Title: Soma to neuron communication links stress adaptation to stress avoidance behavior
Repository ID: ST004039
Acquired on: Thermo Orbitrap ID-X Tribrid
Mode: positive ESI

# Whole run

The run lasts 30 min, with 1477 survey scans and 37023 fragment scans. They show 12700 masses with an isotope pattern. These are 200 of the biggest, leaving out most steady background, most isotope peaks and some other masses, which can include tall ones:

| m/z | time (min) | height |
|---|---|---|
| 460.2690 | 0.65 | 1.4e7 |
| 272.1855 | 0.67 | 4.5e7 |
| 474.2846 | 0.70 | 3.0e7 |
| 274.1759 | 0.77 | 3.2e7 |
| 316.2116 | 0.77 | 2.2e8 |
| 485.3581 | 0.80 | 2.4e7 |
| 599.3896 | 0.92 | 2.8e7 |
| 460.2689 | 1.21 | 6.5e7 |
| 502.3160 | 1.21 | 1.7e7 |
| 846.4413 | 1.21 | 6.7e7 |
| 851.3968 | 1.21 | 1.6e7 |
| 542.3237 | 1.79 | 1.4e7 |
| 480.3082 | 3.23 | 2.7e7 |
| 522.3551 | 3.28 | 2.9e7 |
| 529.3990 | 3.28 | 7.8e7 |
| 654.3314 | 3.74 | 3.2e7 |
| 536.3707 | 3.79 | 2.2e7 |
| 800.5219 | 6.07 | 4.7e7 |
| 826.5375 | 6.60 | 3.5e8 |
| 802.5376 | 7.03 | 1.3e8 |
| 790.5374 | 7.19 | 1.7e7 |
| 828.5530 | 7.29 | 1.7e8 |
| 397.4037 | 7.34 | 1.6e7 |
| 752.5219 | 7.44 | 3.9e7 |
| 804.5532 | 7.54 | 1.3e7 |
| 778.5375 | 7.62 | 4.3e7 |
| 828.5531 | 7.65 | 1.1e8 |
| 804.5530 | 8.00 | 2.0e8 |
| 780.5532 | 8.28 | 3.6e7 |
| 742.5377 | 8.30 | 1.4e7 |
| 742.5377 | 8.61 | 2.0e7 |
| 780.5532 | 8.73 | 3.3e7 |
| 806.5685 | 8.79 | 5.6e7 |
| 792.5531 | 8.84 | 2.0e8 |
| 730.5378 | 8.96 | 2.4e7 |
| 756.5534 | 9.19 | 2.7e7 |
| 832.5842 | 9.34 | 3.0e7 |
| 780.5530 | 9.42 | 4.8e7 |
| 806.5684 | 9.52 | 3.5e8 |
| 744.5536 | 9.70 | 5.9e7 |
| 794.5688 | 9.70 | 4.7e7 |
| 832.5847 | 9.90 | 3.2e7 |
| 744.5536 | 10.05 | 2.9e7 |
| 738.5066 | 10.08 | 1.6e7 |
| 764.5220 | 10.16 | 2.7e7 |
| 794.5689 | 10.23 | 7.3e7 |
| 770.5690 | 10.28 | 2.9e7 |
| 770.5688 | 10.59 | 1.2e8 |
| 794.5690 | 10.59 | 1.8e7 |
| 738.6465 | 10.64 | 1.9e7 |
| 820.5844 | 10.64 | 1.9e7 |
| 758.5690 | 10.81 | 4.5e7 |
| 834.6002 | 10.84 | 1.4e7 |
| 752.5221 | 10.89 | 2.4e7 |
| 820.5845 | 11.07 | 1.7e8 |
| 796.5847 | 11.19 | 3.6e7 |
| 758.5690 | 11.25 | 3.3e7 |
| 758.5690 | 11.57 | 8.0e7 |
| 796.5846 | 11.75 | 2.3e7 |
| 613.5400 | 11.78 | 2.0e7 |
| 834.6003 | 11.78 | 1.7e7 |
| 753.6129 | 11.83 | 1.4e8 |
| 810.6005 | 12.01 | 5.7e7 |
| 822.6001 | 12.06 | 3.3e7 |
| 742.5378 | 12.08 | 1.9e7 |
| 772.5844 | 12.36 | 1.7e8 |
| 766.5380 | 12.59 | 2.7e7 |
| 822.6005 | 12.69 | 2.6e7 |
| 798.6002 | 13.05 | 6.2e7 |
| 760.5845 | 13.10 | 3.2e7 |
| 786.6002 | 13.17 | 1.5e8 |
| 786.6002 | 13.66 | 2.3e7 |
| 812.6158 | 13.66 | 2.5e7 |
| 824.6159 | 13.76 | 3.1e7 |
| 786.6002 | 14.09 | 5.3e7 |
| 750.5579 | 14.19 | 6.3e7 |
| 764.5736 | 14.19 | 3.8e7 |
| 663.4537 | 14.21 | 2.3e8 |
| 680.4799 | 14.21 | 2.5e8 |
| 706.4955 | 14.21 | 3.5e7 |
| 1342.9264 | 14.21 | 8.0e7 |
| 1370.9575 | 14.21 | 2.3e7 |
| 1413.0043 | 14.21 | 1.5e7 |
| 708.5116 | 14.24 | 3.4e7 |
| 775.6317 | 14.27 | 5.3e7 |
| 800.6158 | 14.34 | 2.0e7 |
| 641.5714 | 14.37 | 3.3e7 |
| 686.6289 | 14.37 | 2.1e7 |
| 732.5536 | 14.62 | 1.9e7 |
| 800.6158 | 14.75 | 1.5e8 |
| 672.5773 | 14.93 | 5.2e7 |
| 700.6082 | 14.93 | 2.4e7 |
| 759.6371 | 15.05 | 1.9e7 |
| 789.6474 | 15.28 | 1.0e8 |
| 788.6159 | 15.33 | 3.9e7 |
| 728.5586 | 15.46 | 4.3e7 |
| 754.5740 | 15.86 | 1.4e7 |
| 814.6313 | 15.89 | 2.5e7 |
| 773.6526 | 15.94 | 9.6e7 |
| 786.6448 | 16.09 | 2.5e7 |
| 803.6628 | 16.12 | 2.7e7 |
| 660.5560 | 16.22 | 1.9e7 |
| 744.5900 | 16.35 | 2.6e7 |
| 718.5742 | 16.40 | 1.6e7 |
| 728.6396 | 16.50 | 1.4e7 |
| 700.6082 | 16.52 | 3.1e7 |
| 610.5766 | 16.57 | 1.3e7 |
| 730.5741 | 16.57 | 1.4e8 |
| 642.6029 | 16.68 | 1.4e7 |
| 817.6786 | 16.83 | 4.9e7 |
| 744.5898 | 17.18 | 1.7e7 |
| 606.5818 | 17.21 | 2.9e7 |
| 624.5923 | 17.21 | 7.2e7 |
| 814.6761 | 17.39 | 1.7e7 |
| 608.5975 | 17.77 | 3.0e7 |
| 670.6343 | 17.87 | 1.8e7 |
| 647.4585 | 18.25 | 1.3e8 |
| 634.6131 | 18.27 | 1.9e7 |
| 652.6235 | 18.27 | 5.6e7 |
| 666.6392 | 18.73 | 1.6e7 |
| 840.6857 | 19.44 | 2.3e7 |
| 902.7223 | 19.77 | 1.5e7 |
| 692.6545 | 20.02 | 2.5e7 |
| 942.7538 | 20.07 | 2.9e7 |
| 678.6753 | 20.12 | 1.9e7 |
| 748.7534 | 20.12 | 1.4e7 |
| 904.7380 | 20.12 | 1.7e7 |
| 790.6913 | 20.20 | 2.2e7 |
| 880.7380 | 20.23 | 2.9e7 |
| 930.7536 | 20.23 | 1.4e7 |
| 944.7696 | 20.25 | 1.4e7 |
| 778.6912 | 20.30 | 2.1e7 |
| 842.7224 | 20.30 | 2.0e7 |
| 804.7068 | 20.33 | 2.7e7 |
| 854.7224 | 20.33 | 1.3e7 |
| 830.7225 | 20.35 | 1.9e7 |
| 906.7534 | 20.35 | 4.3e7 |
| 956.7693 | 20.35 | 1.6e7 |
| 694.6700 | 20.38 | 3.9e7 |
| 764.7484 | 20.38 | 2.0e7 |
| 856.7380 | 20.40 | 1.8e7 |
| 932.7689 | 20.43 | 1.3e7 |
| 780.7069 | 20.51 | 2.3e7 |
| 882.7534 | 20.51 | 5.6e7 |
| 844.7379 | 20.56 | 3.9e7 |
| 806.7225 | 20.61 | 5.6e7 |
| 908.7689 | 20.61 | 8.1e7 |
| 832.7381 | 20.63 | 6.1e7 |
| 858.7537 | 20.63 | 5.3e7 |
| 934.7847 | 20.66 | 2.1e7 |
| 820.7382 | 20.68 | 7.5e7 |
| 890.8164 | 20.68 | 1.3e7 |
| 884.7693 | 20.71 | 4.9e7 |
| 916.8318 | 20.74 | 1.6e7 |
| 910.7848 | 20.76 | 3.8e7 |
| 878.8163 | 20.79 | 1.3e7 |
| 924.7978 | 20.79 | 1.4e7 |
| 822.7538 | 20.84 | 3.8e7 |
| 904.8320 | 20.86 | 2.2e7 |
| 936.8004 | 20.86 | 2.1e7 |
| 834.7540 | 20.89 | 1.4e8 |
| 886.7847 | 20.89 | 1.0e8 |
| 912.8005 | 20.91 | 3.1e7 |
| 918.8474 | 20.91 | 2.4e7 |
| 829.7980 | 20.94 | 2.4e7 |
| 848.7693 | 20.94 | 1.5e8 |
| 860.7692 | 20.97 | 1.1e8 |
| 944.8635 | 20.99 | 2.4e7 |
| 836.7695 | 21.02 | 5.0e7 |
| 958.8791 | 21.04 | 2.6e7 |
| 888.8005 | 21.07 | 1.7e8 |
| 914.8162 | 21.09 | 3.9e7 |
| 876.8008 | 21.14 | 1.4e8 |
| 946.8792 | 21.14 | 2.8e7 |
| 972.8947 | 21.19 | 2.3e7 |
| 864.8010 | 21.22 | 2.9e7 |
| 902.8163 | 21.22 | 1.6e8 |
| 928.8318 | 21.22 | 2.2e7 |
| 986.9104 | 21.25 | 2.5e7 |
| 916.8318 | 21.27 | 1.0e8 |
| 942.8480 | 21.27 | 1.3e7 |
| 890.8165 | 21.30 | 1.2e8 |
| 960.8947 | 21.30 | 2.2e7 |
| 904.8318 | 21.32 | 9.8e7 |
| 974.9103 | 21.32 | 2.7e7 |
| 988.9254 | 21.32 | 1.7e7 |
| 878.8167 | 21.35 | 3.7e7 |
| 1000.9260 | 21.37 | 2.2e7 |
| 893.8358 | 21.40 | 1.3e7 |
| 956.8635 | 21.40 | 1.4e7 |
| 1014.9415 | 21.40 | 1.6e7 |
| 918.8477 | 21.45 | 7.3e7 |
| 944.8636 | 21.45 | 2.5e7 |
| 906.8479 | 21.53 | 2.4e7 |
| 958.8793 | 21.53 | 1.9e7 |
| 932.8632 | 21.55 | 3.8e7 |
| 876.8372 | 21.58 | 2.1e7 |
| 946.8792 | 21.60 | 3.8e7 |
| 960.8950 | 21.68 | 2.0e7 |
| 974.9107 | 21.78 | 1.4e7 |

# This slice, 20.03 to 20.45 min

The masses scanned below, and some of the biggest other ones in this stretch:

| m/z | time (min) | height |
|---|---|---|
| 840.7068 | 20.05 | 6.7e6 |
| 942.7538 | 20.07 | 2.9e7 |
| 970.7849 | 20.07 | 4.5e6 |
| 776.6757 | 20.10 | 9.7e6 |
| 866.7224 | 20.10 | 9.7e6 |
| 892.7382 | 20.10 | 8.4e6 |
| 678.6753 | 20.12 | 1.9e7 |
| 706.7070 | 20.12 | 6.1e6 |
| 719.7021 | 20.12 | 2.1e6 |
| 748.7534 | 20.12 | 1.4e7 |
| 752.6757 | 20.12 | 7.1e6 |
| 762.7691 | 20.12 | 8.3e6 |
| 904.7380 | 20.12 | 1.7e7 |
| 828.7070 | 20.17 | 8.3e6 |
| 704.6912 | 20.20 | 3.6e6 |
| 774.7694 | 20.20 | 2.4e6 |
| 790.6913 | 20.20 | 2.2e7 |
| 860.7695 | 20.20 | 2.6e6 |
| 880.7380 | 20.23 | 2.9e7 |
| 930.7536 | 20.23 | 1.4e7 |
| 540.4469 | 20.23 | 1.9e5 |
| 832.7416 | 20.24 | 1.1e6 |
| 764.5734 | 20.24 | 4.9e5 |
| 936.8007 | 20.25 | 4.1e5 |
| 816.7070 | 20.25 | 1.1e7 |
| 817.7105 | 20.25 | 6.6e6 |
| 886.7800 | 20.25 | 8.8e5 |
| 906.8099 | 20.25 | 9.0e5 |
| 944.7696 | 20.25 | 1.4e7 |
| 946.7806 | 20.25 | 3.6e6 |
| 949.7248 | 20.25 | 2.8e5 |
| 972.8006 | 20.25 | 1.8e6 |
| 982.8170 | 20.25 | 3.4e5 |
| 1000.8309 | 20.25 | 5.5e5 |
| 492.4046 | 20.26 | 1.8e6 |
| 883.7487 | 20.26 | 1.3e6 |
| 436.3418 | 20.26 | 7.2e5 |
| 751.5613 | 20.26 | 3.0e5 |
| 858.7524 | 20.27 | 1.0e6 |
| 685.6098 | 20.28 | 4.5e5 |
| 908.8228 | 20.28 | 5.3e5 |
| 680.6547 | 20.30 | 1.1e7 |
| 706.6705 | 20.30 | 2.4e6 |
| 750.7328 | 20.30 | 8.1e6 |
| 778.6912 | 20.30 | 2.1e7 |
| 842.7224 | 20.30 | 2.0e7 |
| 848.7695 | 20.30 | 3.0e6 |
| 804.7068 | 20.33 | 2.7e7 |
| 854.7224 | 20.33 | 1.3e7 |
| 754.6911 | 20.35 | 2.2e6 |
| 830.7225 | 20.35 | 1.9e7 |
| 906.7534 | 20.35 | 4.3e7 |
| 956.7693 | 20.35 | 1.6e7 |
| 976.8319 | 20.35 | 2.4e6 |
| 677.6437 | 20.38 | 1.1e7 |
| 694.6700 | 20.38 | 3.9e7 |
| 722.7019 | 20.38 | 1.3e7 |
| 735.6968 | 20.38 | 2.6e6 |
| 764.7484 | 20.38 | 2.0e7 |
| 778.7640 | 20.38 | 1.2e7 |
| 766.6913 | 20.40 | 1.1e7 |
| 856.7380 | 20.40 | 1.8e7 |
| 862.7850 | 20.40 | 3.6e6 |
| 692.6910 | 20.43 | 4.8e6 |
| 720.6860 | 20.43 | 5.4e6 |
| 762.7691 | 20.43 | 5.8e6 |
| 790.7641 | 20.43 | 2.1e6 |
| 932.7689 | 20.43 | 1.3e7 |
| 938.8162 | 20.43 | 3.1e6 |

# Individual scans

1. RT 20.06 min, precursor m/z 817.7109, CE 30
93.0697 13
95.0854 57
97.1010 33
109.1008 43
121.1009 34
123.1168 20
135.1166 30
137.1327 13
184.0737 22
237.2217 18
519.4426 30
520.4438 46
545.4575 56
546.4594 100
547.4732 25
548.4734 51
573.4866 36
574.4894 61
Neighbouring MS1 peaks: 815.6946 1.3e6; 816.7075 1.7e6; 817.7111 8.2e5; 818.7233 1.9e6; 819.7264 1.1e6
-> Ion formula C51H94NO6+; adduct and structure open. The selected precursor is its M+1 isotope peak.

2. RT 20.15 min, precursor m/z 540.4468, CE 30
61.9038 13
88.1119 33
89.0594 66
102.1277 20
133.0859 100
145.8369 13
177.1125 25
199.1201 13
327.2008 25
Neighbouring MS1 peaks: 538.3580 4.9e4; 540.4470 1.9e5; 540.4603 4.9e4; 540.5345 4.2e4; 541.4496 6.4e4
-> Ion formula C28H62NO8+; adduct and structure open. Confidence 0.98. Class: Organooxygen compounds.
Peak assignments:
m/z 327.2008 C14H31O8+

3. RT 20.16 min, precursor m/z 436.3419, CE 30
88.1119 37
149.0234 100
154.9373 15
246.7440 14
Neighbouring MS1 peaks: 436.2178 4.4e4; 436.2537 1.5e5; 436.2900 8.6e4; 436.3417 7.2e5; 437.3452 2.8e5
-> Best ion formula, uncertain: C26H46NO4+. Confidence 0.89.
Peak assignments:
m/z 149.0234 C8H5O3+

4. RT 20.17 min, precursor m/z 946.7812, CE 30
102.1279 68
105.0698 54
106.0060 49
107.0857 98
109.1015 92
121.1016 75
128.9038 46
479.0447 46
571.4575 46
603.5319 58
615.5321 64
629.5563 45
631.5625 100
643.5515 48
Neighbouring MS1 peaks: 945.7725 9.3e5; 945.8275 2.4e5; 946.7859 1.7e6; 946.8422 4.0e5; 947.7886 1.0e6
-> Best ion formula, uncertain: C59H105NNaO6+. This ion alone may not settle the call. Confidence 0.54.
Peak assignments:
m/z 102.1279 C6H16N+
m/z 105.0698 C8H9+
m/z 107.0857 C8H11+
m/z 109.1015 C8H13+
m/z 121.1016 C9H13+
m/z 631.5625 C39H76NaO4+

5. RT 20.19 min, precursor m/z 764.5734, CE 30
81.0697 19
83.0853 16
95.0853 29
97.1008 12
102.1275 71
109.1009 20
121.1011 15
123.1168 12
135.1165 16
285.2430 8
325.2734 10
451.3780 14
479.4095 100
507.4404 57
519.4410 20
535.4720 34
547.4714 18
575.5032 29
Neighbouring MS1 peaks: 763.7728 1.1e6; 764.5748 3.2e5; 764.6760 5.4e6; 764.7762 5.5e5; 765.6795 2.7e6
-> Fragments with one fitting formula: 135.1165 C10H15+, 123.1168 C9H15+, 121.1011 C9H13+, 109.1009 C8H13+, 102.1275 C6H16N+, 97.1008 C7H13+, 95.0853 C7H11+, 83.0853 C6H11+, 81.0697 C6H9+. The spectrum may be mixed.

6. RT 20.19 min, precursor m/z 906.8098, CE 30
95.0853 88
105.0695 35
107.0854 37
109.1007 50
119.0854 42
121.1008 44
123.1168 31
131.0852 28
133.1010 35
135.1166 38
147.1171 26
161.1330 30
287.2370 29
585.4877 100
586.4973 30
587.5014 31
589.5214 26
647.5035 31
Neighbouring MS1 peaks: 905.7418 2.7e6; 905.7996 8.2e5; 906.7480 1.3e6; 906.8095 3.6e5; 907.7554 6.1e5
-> Fragments with one fitting formula: 135.1166 C10H15+, 133.1010 C10H13+, 131.0852 C10H11+, 123.1168 C9H15+, 121.1008 C9H13+, 119.0854 C9H11+, 109.1007 C8H13+, 107.0854 C8H11+, 105.0695 C8H9+, 95.0853 C7H11+. The spectrum may be mixed.

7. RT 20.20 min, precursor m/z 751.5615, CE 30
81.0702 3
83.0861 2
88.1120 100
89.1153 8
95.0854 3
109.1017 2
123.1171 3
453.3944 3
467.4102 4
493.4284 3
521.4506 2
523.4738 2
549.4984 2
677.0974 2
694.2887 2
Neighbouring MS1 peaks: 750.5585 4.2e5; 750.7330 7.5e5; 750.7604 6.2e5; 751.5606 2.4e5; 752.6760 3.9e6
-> Formula candidates: C46H75N2O6+, score 0.17. Fragments with one fitting formula: 88.1120 C5H14N+. The spectrum may be mixed.

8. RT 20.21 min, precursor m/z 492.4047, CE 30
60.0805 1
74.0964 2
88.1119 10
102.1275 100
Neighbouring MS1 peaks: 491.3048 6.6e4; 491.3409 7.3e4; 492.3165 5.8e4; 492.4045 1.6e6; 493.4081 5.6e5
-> Best ion formula, uncertain: C30H54NO4+. Confidence 0.80.

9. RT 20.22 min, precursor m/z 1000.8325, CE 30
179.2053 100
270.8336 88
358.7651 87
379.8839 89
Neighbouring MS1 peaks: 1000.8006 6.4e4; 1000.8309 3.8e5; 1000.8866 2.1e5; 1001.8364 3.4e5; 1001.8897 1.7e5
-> Best ion formula, uncertain: C65H110NO6+. Some main peaks are unassigned, so the spectrum may be mixed.

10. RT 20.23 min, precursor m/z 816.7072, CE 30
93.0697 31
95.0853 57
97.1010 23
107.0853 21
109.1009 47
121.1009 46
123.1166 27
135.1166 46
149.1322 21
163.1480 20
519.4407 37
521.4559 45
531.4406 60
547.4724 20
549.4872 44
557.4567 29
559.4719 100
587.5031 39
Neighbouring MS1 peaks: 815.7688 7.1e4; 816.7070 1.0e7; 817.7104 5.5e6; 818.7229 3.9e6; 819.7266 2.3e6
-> triacylglycerol; TG 48:4; C51H90O6; [M+NH4]+.
Peak assignments:
m/z 93.0697 C7H9+
m/z 95.0853 C7H11+
m/z 97.1010 C7H13+
m/z 107.0853 C8H11+
m/z 109.1009 C8H13+
m/z 121.1009 C9H13+
m/z 123.1166 C9H15+
m/z 135.1166 C10H15+
m/z 149.1322 C11H17+
m/z 163.1480 C12H19+
m/z 519.4407 C33H59O4+
m/z 521.4559 C33H61O4+
m/z 531.4406 C34H59O4+
m/z 547.4724 C35H63O4+
m/z 549.4872 C35H65O4+
m/z 557.4567 C36H61O4+
m/z 559.4719 C36H63O4+
m/z 587.5031 C38H67O4+

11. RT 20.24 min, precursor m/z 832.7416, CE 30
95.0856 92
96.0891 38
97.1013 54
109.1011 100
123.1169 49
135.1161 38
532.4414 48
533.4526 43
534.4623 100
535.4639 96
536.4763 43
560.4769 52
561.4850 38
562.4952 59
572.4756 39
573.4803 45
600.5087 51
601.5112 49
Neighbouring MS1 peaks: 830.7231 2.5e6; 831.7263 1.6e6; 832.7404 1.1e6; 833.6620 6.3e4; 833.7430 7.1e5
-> Best ion formula, uncertain: C52H98NO6+.
Peak assignments:
m/z 95.0856 C7H11+
m/z 97.1013 C7H13+
m/z 109.1011 C8H13+
m/z 123.1169 C9H15+
m/z 135.1161 C10H15+
m/z 534.4623 C34H62O4+•
m/z 561.4850 C36H65O4+
m/z 562.4952 C36H66O4+•
m/z 600.5087 C39H68O4+•

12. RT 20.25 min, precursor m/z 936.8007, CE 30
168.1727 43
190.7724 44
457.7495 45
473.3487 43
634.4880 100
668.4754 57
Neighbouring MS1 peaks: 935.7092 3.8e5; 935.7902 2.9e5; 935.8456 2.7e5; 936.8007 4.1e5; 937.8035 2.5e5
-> Best ion formula, uncertain: C60H106NO6+. A better scan would help confirm this.

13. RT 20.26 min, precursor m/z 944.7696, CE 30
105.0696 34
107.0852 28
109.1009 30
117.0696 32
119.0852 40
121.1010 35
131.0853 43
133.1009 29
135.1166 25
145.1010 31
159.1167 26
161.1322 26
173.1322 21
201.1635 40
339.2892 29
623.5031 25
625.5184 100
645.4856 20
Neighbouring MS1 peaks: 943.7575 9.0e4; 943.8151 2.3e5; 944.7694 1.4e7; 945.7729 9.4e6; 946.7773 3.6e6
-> [M+NH4]+ of TG 58:10, C61H98O6 (rule-based lipid annotation).
Peak assignments:
m/z 105.0696 C8H9+
m/z 107.0852 C8H11+
m/z 109.1009 C8H13+
m/z 117.0696 C9H9+
m/z 119.0852 C9H11+
m/z 121.1010 C9H13+
m/z 131.0853 C10H11+
m/z 133.1009 C10H13+
m/z 135.1166 C10H15+
m/z 145.1010 C11H13+
m/z 159.1167 C12H15+
m/z 161.1322 C12H17+
m/z 173.1322 C13H17+
m/z 201.1635 C15H21+
m/z 339.2892 C21H39O3+
m/z 623.5031 C41H67O4+
m/z 625.5184 C41H69O4+
m/z 645.4856 C43H65O4+

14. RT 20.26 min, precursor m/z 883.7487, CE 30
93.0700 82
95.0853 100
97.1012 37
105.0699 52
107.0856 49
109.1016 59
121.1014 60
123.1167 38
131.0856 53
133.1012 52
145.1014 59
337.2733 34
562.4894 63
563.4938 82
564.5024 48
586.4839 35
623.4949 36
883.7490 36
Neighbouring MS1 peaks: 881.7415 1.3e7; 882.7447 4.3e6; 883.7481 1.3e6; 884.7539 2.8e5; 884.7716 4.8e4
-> Ion formula C55H99N2O6+; adduct and structure open. This ion alone may not settle the call. Confidence 0.92.
Peak assignments:
m/z 93.0700 C7H9+
m/z 95.0853 C7H11+
m/z 97.1012 C7H13+
m/z 105.0699 C8H9+
m/z 107.0856 C8H11+
m/z 109.1016 C8H13+
m/z 121.1014 C9H13+
m/z 123.1167 C9H15+
m/z 131.0856 C10H11+
m/z 133.1012 C10H13+
m/z 145.1014 C11H13+
m/z 337.2733 C21H37O3+
m/z 563.4938 C38H63N2O+
m/z 883.7490 C55H99N2O6+ (precursor)

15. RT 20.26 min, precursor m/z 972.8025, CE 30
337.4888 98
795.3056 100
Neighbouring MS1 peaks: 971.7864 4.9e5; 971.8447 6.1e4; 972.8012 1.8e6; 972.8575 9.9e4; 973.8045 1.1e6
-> Ion formula C63H106NO6+; adduct and structure open. A better scan would help confirm this. Some main peaks are unassigned, so the spectrum may be mixed.

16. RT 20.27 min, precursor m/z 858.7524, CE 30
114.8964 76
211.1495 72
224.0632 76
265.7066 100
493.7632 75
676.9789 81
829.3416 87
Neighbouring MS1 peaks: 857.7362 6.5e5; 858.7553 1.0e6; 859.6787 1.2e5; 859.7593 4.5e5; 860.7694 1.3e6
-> Ion formula C54H100NO6+; adduct and structure open. A better scan would help confirm this. Some main peaks are unassigned, so the spectrum may be mixed.

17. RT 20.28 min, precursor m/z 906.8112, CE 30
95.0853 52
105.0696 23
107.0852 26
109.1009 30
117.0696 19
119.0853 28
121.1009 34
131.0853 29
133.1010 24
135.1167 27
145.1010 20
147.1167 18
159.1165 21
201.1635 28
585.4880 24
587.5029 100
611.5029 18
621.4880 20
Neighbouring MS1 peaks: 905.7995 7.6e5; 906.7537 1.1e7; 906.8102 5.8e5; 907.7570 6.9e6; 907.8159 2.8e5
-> Fragments with one fitting formula: 159.1165 C12H15+, 147.1167 C11H15+, 145.1010 C11H13+, 135.1167 C10H15+, 133.1010 C10H13+, 131.0853 C10H11+, 121.1009 C9H13+, 119.0853 C9H11+, 117.0696 C9H9+, 109.1009 C8H13+, 107.0852 C8H11+, 105.0696 C8H9+, 95.0853 C7H11+. The spectrum may be mixed.

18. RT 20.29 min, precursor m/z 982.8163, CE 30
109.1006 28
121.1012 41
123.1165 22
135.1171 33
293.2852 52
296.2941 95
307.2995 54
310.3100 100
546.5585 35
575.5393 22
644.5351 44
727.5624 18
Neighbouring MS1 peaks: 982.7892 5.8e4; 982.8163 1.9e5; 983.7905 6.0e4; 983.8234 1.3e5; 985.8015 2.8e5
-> Fragments with one fitting formula: 123.1165 C9H15+, 121.1012 C9H13+, 109.1006 C8H13+.

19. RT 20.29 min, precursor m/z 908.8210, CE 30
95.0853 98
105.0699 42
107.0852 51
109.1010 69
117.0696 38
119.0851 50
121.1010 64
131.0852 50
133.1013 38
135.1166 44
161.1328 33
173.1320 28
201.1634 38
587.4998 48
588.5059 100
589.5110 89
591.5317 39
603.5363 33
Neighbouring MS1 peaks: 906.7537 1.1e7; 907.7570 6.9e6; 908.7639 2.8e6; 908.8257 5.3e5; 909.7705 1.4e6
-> Fragments with one fitting formula: 173.1320 C13H17+, 135.1166 C10H15+, 133.1013 C10H13+, 131.0852 C10H11+, 121.1010 C9H13+, 119.0851 C9H11+, 117.0696 C9H9+, 109.1010 C8H13+, 107.0852 C8H11+, 105.0699 C8H9+, 95.0853 C7H11+. The spectrum may be mixed.

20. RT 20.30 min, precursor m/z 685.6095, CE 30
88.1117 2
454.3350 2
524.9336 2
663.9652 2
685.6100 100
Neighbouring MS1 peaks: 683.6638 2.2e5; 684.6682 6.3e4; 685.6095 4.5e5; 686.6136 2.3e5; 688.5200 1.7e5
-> Ion formula C43H82NaO4+; adduct and structure open. This ion alone may not settle the call.

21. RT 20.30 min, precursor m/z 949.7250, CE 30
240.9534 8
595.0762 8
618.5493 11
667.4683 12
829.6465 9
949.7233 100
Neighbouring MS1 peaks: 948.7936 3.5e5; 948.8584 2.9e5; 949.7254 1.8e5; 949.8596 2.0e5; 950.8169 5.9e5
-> Appears at about the same time as scan 13, and together they fit one molecule, C61H98O6, as [M+NH4]+ there and [M+Na]+ here. That would make the ion C61H98NaO6+.

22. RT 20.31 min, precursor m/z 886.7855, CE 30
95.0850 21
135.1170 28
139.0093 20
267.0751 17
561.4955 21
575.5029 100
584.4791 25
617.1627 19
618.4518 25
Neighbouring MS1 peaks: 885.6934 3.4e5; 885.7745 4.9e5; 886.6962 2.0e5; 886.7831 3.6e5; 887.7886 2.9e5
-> Ion formula C56H104NO6+; adduct and structure open. Confidence 0.94.
Peak assignments:
m/z 95.0850 C7H11+
m/z 135.1170 C10H15+
m/z 575.5029 C37H67O4+
m/z 584.4791 C38H64O4+•

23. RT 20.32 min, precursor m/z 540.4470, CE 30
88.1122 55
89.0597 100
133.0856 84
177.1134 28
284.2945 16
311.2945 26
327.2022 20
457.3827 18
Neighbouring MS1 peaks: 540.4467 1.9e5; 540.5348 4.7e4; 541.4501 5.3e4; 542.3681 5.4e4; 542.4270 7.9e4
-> Ion formula C28H62NO8+; adduct and structure open. Confidence 0.99.
Peak assignments:
m/z 284.2945 C18H38NO+

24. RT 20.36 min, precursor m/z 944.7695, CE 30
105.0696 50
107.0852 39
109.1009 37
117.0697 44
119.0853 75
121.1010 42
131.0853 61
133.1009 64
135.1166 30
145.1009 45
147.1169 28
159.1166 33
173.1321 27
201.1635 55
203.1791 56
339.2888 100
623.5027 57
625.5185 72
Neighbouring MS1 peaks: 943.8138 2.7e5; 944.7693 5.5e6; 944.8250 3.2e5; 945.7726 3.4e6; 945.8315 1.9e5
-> Level 3: TG 58:10 | C61H98O6 | [M+NH4]+.
Peak assignments:
m/z 105.0696 C8H9+
m/z 107.0852 C8H11+
m/z 109.1009 C8H13+
m/z 117.0697 C9H9+
m/z 119.0853 C9H11+
m/z 121.1010 C9H13+
m/z 131.0853 C10H11+
m/z 133.1009 C10H13+
m/z 135.1166 C10H15+
m/z 145.1009 C11H13+
m/z 147.1169 C11H15+
m/z 159.1166 C12H15+
m/z 173.1321 C13H17+
m/z 201.1635 C15H21+
m/z 203.1791 C15H23+
m/z 339.2888 C21H39O3+
m/z 623.5027 C41H67O4+
m/z 625.5185 C41H69O4+

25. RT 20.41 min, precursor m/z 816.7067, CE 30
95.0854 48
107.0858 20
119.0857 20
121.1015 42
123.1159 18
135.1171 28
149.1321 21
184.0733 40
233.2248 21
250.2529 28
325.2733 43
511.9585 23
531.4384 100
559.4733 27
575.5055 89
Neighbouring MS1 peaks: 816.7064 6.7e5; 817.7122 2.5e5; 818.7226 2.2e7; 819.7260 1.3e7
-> Formula only (level 4): ion C51H94NO6+; adduct uncertain.
Peak assignments:
m/z 95.0854 C7H11+
m/z 107.0858 C8H11+
m/z 119.0857 C9H11+
m/z 121.1015 C9H13+
m/z 123.1159 C9H15+
m/z 135.1171 C10H15+
m/z 149.1321 C11H17+
m/z 250.2529 C17H32N+
m/z 325.2733 C20H37O3+
m/z 531.4384 C34H59O4+

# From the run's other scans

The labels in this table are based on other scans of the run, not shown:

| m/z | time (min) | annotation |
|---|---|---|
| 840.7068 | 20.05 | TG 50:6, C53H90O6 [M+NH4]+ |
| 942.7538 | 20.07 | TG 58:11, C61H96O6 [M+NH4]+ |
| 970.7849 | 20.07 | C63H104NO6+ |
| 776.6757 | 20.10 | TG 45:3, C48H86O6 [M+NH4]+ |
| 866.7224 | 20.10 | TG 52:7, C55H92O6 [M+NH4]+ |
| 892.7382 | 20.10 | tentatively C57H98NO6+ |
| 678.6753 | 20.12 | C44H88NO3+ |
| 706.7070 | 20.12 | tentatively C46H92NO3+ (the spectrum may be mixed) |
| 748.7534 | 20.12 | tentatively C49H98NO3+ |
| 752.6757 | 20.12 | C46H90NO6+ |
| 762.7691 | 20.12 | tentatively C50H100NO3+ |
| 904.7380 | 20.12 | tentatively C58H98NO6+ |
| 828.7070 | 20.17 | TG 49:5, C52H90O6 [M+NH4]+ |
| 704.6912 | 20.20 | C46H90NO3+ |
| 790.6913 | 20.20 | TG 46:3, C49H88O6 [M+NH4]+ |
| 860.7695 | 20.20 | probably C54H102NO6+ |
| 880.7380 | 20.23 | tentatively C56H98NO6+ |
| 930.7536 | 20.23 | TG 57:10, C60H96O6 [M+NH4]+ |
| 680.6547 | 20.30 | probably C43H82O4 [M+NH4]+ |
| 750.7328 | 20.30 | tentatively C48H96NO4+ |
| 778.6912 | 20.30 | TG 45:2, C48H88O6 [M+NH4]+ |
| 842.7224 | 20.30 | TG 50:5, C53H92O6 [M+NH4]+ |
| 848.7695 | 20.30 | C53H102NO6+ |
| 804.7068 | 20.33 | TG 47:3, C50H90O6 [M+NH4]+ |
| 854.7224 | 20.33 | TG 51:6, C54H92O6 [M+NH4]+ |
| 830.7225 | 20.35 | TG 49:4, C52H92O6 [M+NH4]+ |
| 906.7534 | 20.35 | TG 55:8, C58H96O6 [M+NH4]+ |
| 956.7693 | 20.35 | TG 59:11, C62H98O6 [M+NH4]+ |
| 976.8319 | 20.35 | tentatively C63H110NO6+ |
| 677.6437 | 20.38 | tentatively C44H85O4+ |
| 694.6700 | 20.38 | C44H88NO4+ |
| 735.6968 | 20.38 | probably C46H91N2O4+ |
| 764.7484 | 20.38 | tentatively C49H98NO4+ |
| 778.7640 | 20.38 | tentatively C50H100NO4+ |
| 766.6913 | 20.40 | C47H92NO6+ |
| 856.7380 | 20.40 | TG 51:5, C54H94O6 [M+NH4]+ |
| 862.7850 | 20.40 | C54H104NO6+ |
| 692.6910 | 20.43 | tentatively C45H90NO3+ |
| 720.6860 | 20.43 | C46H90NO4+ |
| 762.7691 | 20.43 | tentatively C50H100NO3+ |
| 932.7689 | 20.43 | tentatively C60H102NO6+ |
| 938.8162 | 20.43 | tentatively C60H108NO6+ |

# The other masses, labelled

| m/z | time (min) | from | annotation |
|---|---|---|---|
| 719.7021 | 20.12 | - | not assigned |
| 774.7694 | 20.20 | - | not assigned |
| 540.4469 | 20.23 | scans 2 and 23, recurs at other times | C28H62NO8+ (perhaps background, or a peak's tail) |
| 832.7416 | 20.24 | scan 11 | tentatively C52H98NO6+ |
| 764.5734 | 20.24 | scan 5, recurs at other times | not assigned (perhaps background, or a peak's tail) |
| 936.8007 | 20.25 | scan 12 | tentatively C60H106NO6+ |
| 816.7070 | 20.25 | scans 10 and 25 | TG 48:4, C51H90O6 [M+NH4]+ |
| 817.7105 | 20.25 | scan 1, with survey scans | probably an isotope peak of 816.7070 |
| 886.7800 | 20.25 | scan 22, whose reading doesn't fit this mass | not assigned |
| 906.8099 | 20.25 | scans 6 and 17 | not assigned |
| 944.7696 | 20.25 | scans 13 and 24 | TG 58:10, C61H98O6 [M+NH4]+ |
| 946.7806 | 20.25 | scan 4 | tentatively C59H105NNaO6+ |
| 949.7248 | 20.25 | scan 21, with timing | probably [M+Na]+ of the molecule that gives 944.7696 (TG 58:10) |
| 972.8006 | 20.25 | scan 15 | probably C63H106NO6+ (the spectrum may be mixed) |
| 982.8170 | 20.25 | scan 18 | not assigned |
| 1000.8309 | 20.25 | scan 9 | tentatively C65H110NO6+ (the spectrum may be mixed) |
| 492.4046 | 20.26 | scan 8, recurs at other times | tentatively C30H54NO4+ (perhaps background, or a peak's tail) |
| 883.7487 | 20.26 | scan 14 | probably C55H99N2O6+ |
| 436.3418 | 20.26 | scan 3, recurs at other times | tentatively C26H46NO4+ (perhaps background, or a peak's tail) |
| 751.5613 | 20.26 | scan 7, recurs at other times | not assigned (perhaps background, or a peak's tail) |
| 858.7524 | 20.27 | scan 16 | probably C54H100NO6+ (the spectrum may be mixed) |
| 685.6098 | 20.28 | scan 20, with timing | probably [M+Na]+ of the molecule that gives 680.6547 (C43H82O4) |
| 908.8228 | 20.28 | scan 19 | not assigned |
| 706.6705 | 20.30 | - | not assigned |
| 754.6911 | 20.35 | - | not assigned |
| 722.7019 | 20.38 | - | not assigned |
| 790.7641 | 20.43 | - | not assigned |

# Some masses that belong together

- At 20.25 min, 2 masses probably come from one molecule, TG 58:10 (C61H98O6): 944.7696 [M+NH4]+ and 949.7248 [M+Na]+.
- At 20.30 min, 2 masses probably come from one molecule, C43H82O4: 680.6547 [M+NH4]+ and 685.6098 [M+Na]+.